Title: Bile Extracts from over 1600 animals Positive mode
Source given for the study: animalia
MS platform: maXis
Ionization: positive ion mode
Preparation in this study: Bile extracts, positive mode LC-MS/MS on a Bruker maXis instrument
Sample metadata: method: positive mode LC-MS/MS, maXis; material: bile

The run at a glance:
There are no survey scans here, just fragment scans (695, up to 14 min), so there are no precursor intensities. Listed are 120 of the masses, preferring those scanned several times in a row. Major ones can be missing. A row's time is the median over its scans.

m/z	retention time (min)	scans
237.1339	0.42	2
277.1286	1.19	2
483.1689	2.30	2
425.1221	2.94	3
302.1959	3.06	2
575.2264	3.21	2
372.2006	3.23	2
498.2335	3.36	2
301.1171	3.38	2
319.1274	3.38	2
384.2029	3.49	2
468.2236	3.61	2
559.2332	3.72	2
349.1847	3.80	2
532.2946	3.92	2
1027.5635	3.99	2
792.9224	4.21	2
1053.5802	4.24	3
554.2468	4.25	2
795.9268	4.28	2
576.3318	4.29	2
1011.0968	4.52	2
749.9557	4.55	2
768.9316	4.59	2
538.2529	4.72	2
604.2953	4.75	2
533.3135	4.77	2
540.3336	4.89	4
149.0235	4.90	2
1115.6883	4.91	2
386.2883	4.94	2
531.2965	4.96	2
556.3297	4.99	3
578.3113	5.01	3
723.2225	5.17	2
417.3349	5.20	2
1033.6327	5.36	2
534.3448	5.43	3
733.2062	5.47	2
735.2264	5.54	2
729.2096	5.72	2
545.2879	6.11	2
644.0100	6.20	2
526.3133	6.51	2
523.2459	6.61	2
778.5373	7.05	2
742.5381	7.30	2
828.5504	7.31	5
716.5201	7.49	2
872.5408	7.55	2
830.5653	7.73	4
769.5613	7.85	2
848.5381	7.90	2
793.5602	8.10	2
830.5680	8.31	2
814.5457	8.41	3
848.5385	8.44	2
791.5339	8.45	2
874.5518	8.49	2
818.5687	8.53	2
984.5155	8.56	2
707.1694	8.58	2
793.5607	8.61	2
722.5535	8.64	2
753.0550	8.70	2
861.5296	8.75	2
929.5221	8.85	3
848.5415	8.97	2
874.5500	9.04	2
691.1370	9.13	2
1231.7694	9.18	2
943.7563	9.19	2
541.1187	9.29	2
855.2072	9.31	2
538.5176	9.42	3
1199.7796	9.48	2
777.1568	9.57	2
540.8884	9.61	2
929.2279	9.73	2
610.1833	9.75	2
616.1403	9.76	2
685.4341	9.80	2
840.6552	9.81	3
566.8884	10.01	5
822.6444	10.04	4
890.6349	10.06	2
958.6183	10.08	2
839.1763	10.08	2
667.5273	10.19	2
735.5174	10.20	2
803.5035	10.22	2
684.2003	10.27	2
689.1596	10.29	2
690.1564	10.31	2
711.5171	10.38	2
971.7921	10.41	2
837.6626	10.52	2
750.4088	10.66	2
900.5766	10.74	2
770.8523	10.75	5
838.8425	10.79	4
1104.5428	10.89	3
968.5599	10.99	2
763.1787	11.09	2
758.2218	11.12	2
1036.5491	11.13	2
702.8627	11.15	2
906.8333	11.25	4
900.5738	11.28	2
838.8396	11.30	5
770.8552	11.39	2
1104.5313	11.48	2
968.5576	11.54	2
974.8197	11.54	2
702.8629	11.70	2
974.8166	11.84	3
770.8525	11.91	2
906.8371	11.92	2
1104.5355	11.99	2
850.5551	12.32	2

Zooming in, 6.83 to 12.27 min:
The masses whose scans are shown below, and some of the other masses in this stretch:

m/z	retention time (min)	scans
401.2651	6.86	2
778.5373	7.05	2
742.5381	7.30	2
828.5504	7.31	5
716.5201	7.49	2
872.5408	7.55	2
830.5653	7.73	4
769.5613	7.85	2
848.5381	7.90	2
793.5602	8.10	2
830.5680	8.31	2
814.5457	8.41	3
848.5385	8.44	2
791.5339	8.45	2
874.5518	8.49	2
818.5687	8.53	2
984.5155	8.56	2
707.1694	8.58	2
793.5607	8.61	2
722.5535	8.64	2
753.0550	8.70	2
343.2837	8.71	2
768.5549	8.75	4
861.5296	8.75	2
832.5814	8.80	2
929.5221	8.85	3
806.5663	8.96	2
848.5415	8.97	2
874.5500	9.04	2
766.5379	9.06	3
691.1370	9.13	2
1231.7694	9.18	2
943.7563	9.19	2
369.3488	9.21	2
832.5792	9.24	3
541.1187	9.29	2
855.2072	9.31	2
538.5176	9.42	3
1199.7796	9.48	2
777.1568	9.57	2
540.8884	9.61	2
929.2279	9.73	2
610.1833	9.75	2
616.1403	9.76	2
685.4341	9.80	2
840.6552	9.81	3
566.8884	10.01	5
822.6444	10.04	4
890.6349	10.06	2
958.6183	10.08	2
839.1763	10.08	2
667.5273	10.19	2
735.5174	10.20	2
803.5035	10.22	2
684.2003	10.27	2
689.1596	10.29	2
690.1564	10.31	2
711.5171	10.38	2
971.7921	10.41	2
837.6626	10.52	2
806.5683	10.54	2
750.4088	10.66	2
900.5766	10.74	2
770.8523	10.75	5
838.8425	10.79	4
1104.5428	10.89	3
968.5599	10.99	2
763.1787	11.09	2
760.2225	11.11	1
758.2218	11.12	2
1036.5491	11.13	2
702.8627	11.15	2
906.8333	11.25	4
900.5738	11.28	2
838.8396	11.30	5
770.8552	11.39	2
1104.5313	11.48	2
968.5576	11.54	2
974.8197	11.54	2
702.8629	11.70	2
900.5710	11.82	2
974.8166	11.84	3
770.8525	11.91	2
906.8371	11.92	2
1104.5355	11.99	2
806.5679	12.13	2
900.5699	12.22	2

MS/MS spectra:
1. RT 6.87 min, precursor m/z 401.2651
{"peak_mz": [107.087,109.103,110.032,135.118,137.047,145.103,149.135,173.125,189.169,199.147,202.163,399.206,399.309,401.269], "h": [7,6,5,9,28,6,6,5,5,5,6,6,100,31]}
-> Tentative composition C25H37O4+. This scan alone may not settle the call. Some main peaks are unassigned, so the spectrum may be mixed.

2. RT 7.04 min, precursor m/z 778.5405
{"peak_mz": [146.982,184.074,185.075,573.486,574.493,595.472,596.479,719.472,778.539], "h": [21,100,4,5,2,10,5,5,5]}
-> [M+H]+ of PC 36:6, C44H76NO8P. Estimated probability 0.99.
Peak assignments:
  778.539 precursor
  573.486 C37H65O4+
  184.074 C5H15NO4P+

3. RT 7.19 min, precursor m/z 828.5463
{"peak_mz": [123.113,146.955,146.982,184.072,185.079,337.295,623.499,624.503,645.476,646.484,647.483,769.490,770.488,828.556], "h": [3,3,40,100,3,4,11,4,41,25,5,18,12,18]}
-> Tentative composition C46H80NNaO8P+. Estimated probability 0.89. Likely class: Glycerophospholipids.
Peak assignments:
  828.556 precursor
  770.488 C43H72NaO8P+•
  146.982 C2H5NaO4P+

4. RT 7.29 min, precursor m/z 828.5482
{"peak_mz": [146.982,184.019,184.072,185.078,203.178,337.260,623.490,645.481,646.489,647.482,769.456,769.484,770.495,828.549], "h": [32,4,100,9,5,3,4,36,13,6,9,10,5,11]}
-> Tentative composition C46H80NNaO8P+. Estimated probability 0.89.
Peak assignments:
  828.549 precursor
  146.982 C2H5NaO4P+

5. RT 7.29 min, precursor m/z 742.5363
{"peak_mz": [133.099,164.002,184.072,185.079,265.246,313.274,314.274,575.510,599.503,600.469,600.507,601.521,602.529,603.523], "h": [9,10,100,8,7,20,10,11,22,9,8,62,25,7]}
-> Composition C41H77NO8P+; not identified further. Estimated probability 0.99. Likely class: Glycerophospholipids.
Peak assignments:
  602.529 C35H73NO4P+
  601.521 C39H69O4+
  599.503 C39H67O4+
  313.274 C19H37O3+

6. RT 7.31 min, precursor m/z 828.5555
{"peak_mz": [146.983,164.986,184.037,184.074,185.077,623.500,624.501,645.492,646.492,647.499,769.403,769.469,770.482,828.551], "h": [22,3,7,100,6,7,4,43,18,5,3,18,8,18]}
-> Tentative composition C46H80NNaO8P+. Estimated probability 0.89. Likely class: Glycerophospholipids.

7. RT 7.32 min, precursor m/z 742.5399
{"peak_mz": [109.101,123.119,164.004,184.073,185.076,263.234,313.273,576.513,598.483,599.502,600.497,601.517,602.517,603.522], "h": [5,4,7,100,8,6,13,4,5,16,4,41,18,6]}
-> Composition C41H77NO8P+; not identified further. Estimated probability 0.99. Likely class: Glycerophospholipids.
Peak assignments:
  601.517 C39H69O4+
  600.497 C38H66NO4+
  599.502 C39H67O4+
  313.273 C19H37O3+
  184.073 C5H15NO4P+
  109.101 C8H13+

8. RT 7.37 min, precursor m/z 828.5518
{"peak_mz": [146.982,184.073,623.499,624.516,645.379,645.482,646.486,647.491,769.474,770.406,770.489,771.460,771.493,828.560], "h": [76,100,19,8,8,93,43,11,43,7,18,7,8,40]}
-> Composition C46H80NNaO8P+; not identified further. Estimated probability 0.98.
Peak assignments:
  770.489 C43H72NaO8P+•
  769.474 C43H71NaO8P+ (C3H9N lost)
  146.982 C2H5NaO4P+

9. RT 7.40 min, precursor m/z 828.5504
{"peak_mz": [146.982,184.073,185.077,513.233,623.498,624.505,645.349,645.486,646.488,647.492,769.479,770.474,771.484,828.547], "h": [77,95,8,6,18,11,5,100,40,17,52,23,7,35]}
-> Composition C46H80NNaO8P+; not identified further. Estimated probability 0.98. Likely class: Glycerophospholipids.
Peak assignments:
  828.547 precursor
  770.474 C42H70NNaO8P+ (C4H10 lost)
  769.479 C43H71NaO8P+ (C3H9N lost)
  645.349 C34H55NaO8P+
  624.505 C35H72NNaO4P+
  146.982 C2H5NaO4P+

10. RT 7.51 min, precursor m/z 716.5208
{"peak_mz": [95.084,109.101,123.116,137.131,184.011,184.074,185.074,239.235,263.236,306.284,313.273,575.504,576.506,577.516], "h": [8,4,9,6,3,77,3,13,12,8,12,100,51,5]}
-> Composition C39H75NO8P+; not identified further. Estimated probability 1.00. Likely class: Glycerophospholipids.
Peak assignments:
  577.516 C37H69O4+
  575.504 C37H67O4+
  313.273 C19H37O3+
  263.236 C18H31O+
  184.074 C5H15NO4P+
  123.116 C9H15+
  109.101 C8H13+
  95.084 C7H11+

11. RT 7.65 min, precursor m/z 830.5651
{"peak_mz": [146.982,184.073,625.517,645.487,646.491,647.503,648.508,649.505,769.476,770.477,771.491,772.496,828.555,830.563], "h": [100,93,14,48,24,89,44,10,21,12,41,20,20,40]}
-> Composition C46H82NNaO8P+; not identified further. Estimated probability 0.94. Likely class: Glycerophospholipids.
Peak assignments:
  830.563 precursor
  771.491 C43H73NaO8P+ (C3H9N lost)
  646.491 C37H70NNaO4P+
  146.982 C2H5NaO4P+

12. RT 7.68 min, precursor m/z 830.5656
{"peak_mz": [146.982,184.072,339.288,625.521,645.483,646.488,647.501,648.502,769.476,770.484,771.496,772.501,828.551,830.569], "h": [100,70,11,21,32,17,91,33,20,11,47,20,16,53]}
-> [M+Na]+ of PC 38:5, C46H82NO8P. Estimated probability 0.93.
Peak assignments:
  830.569 precursor
  771.496 C43H73NaO8P+ (C3H9N lost)
  146.982 C2H5NaO4P+

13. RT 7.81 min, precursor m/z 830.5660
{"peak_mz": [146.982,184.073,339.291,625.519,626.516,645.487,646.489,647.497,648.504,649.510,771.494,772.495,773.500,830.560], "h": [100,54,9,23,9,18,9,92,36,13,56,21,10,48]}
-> [M+Na]+ of PC 38:5, C46H82NO8P. Estimated probability 0.92.
Peak assignments:
  830.560 precursor
  771.494 C43H73NaO8P+ (C3H9N lost)
  648.504 C37H72NNaO4P+
  146.982 C2H5NaO4P+

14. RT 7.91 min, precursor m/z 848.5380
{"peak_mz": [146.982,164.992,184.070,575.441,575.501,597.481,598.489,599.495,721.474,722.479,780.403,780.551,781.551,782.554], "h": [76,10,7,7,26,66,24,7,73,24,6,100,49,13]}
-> Tentative composition C45H80NNaO10P+. This ion alone may not settle the call. Estimated probability 0.88.
Peak assignments:
  721.474 C39H71NaO8P+
  598.489 C33H70NNaO4P+
  164.992 C2H7NaO5P+
  146.982 C2H5NaO4P+

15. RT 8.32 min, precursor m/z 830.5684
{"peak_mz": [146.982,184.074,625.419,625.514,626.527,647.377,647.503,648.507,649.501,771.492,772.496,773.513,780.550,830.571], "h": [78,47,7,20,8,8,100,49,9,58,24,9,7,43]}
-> Ion C46H82NNaO8P+, likely [M+Na]+ of C46H82NO8P; structure open. Estimated probability 0.71.
Peak assignments:
  830.571 precursor
  771.492 C43H73NaO8P+ (C3H9N lost)
  146.982 C2H5NaO4P+

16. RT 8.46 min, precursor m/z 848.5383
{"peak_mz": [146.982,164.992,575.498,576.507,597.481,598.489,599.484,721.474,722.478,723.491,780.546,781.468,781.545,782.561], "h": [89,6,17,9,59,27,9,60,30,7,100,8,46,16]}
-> Tentative composition C45H80NNaO10P+. This ion alone may not settle the call. Estimated probability 0.56.
Peak assignments:
  721.474 C39H71NaO8P+
  575.498 C35H68NaO4+
  164.992 C2H7NaO5P+
  146.982 C2H5NaO4P+

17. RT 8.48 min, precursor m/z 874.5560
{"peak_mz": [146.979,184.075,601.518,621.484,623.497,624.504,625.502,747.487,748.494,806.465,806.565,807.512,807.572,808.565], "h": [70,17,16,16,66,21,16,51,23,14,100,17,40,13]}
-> Tentative composition C47H82NNaO10P+. This ion alone may not settle the call. Estimated probability 0.56.
Peak assignments:
  807.572 C46H82NO8P+•
  184.075 C12H10NO+
  146.979 C3HNO6+•

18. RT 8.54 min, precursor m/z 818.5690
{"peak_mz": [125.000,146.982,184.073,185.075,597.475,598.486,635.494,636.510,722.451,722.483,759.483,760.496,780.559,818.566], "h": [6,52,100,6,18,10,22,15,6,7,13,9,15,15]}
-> Composition C45H82NNaO8P+; not identified further. Estimated probability 0.94. Likely class: Glycerophospholipids.
Peak assignments:
  818.566 precursor
  146.982 C2H5NaO4P+

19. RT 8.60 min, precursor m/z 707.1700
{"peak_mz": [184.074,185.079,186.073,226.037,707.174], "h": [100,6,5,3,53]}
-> Likely siloxane background ion. This scan alone may not settle the call. Estimated probability 0.93.

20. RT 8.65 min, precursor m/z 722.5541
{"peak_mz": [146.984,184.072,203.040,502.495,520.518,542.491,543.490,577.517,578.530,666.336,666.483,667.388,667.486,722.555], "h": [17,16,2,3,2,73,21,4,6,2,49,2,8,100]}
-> Ion C40H77NNaO8+, likely [M+Na]+ of C40H77NO8; structure open. Estimated probability 0.85.
Peak assignments:
  722.555 precursor
  542.491 C34H65NNaO2+

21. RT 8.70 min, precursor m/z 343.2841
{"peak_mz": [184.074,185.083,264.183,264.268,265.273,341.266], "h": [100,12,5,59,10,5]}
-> Candidate ion formulas, none certain: C21H35N4+, score 0.10.

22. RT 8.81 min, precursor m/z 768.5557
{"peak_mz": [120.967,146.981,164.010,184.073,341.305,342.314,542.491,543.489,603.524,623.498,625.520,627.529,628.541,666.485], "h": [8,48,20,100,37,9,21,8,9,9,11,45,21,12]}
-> Tentative composition C43H79NO8P+. Estimated probability 0.77.
Peak assignments:
  666.485 C38H69NO6P+
  628.541 C37H75NO4P+
  625.520 C41H69O4+
  623.498 C34H72O7P+
  542.491 C36H64NO2+
  342.314 C24H40N+
  341.305 C21H41O3+
  184.073 C5H15NO4P+
  164.010 C4H7NO4P+

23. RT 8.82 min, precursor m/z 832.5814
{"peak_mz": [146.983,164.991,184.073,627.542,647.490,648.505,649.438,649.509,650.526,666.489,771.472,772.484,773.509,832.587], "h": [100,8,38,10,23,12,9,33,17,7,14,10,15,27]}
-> Ion C48H83NO8P+, likely [M+H]+ of C48H82NO8P; structure open. Estimated probability 0.76.
Peak assignments:
  832.587 precursor
  773.509 C45H74O8P+ (C3H9N lost)
  184.073 C5H15NO4P+
  146.983 C4H4O4P+

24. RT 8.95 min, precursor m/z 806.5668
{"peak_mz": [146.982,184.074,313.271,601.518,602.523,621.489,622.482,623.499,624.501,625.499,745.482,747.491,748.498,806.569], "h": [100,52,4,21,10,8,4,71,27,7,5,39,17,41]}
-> Tentative composition C44H82NNaO8P+. Estimated probability 0.74. Likely class: Glycerophospholipids.
Peak assignments:
  806.569 precursor
  747.491 C41H73NaO8P+ (C3H9N lost)
  621.489 C41H65O4+
  313.271 C19H37O3+
  146.982 C2H5NaO4P+

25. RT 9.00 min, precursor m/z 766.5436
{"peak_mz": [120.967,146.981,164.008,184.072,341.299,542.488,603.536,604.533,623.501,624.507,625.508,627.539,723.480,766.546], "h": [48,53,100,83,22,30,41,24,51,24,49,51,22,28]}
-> Not annotated.

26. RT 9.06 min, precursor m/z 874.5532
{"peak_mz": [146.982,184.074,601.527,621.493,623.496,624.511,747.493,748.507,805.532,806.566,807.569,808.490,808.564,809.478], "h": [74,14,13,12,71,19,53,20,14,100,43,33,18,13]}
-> Tentative composition C47H82NNaO10P+. This ion alone may not settle the call. Estimated probability 0.52.
Peak assignments:
  146.982 C2H5NaO4P+

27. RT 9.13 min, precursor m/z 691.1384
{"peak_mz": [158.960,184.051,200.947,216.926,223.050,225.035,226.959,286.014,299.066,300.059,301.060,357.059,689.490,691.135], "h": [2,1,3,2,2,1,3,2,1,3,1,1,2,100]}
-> Likely inorganic or metal-containing ion. This scan alone may not settle the call. Estimated probability 0.78.

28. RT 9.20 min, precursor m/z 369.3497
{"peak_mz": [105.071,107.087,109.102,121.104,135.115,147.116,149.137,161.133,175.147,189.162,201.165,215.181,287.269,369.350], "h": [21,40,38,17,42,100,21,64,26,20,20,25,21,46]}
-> Composition C27H45+; not identified further.

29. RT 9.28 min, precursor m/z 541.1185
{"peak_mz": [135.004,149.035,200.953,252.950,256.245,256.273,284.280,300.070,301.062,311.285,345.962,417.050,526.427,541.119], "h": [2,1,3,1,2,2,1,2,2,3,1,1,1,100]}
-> Likely siloxane background ion. This scan alone may not settle the call. Estimated probability 0.91.

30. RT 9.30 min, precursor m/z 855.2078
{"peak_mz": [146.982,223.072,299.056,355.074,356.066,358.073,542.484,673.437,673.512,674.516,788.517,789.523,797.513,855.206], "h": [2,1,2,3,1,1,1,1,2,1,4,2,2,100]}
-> Tentative composition C42H40NaO18+.

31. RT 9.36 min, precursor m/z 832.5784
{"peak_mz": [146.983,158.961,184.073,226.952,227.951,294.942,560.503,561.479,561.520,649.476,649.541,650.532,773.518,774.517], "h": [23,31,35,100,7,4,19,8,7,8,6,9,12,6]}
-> Tentative composition C48H83NO8P+. This scan alone may not settle the call. Some main peaks are unassigned, so the spectrum may be mixed.

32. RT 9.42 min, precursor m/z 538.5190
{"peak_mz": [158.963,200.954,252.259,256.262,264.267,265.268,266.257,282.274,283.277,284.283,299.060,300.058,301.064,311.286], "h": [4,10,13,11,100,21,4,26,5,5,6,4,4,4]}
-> Tentatively the lipid Cer 34:1;O2 (C34H67NO3, [M+H]+). This scan alone may not settle the call. Estimated probability 0.52.
Peak assignments:
  264.267 C18H34N+
  256.262 C16H34NO+

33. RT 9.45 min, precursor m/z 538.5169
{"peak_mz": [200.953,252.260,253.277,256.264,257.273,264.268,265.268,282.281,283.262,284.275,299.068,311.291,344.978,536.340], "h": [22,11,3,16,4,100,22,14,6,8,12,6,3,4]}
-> [M+H]+ of Cer 18:1;O2/16:0, C34H67NO3 (rule-based lipid annotation).
Peak assignments:
  283.262 C18H35O2+
  264.268 C18H34N+
  256.264 C16H34NO+

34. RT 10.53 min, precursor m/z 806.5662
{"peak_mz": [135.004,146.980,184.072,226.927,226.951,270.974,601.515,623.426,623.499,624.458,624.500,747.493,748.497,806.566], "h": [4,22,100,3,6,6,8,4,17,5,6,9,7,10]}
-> Ion C46H81NO8P+, likely [M+H]+ of C46H80NO8P; structure open. Estimated probability 0.91. Likely class: Glycerophospholipids.
Peak assignments:
  806.566 precursor
  747.493 C43H72O8P+ (C3H9N lost)
  601.515 C39H69O4+
  184.072 C5H15NO4P+

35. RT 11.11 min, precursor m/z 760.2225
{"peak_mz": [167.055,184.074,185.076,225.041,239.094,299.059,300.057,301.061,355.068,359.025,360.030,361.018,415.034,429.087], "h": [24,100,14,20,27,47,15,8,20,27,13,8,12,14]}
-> Likely siloxane background ion. Estimated probability 0.95.

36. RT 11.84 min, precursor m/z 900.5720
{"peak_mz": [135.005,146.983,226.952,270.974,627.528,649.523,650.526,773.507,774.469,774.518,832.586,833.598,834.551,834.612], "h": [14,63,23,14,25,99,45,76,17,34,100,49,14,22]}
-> Tentative composition C49H84NNaO10P+. This ion alone may not settle the call.

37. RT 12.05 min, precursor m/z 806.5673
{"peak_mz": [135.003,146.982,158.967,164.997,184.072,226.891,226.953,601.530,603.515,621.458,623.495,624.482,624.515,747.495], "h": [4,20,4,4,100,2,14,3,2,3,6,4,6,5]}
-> Composition C46H81NO8P+; not identified further. Estimated probability 0.99. Likely class: Glycerophospholipids.
Peak assignments:
  747.495 C43H72O8P+ (C3H9N lost)

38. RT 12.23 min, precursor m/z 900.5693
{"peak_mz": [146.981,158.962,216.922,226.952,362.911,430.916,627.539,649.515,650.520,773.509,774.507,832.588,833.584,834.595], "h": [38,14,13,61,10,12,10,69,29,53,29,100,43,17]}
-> Tentative composition C49H84NNaO10P+. This ion alone may not settle the call.

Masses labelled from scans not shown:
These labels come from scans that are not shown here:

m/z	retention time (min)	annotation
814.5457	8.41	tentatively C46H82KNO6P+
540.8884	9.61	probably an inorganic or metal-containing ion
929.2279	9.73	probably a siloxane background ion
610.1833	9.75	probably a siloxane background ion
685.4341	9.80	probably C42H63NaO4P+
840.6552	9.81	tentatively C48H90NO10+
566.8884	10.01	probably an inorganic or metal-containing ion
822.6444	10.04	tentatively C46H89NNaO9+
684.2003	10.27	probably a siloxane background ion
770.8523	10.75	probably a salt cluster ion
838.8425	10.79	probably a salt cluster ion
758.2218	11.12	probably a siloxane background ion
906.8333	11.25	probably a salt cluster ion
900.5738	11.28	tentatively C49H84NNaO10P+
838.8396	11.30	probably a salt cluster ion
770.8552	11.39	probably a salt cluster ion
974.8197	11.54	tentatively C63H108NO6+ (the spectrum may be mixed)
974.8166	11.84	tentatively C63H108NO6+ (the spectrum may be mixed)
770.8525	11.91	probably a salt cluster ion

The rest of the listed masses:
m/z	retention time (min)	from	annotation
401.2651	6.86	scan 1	tentatively C25H37O4+ (the spectrum may be mixed)
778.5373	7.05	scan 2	PC 36:6, C44H76NO8P [M+H]+
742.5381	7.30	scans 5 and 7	C41H77NO8P+
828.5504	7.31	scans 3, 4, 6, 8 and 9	tentatively C46H80NNaO8P+
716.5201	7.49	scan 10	C39H75NO8P+
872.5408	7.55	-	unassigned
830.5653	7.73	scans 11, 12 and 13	PC 38:5, C46H82NO8P [M+Na]+
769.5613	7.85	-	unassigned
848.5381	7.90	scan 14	tentatively C45H80NNaO10P+
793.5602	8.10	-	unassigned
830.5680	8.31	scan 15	probably C46H82NO8P [M+Na]+
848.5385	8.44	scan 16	tentatively C45H80NNaO10P+
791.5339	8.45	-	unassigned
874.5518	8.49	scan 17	tentatively C47H82NNaO10P+
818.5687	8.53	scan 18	C45H82NNaO8P+
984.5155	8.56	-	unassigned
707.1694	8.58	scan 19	probably a siloxane background ion
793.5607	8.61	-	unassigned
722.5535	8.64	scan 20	probably C40H77NO8 [M+Na]+
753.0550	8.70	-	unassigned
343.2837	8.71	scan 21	unassigned
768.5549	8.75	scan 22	tentatively C43H79NO8P+
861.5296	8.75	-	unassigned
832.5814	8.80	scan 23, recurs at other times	probably C48H82NO8P [M+H]+ (perhaps background, or a peak's tail)
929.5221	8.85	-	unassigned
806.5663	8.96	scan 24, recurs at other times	tentatively C44H82NNaO8P+ (perhaps background, or a peak's tail)
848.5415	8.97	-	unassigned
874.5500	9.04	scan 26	tentatively C47H82NNaO10P+
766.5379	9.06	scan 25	unassigned
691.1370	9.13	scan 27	probably an inorganic or metal-containing ion
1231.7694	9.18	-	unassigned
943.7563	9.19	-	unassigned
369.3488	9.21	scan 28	probably C27H45+
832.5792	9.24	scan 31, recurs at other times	tentatively C48H83NO8P+ (the spectrum may be mixed) (perhaps background, or a peak's tail)
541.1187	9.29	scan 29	probably a siloxane background ion
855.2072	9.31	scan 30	tentatively C42H40NaO18+
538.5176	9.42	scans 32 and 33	Cer 18:1;O2/16:0, C34H67NO3 [M+H]+
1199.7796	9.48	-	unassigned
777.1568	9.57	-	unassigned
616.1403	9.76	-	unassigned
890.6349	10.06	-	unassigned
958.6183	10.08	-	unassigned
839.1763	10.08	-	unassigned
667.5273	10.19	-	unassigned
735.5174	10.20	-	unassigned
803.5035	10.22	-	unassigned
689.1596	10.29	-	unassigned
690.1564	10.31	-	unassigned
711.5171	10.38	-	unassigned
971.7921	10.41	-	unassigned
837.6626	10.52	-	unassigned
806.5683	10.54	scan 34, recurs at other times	probably C46H80NO8P [M+H]+ (perhaps background, or a peak's tail)
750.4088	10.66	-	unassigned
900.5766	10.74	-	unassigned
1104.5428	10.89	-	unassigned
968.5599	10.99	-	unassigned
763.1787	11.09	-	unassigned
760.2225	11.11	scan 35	probably a siloxane background ion
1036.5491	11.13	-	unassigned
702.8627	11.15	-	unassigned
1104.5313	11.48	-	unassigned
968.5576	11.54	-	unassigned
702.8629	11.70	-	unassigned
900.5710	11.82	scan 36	tentatively C49H84NNaO10P+
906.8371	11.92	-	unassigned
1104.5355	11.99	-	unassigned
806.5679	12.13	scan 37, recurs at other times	C46H81NO8P+ (perhaps background, or a peak's tail)
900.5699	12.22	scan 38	tentatively C49H84NNaO10P+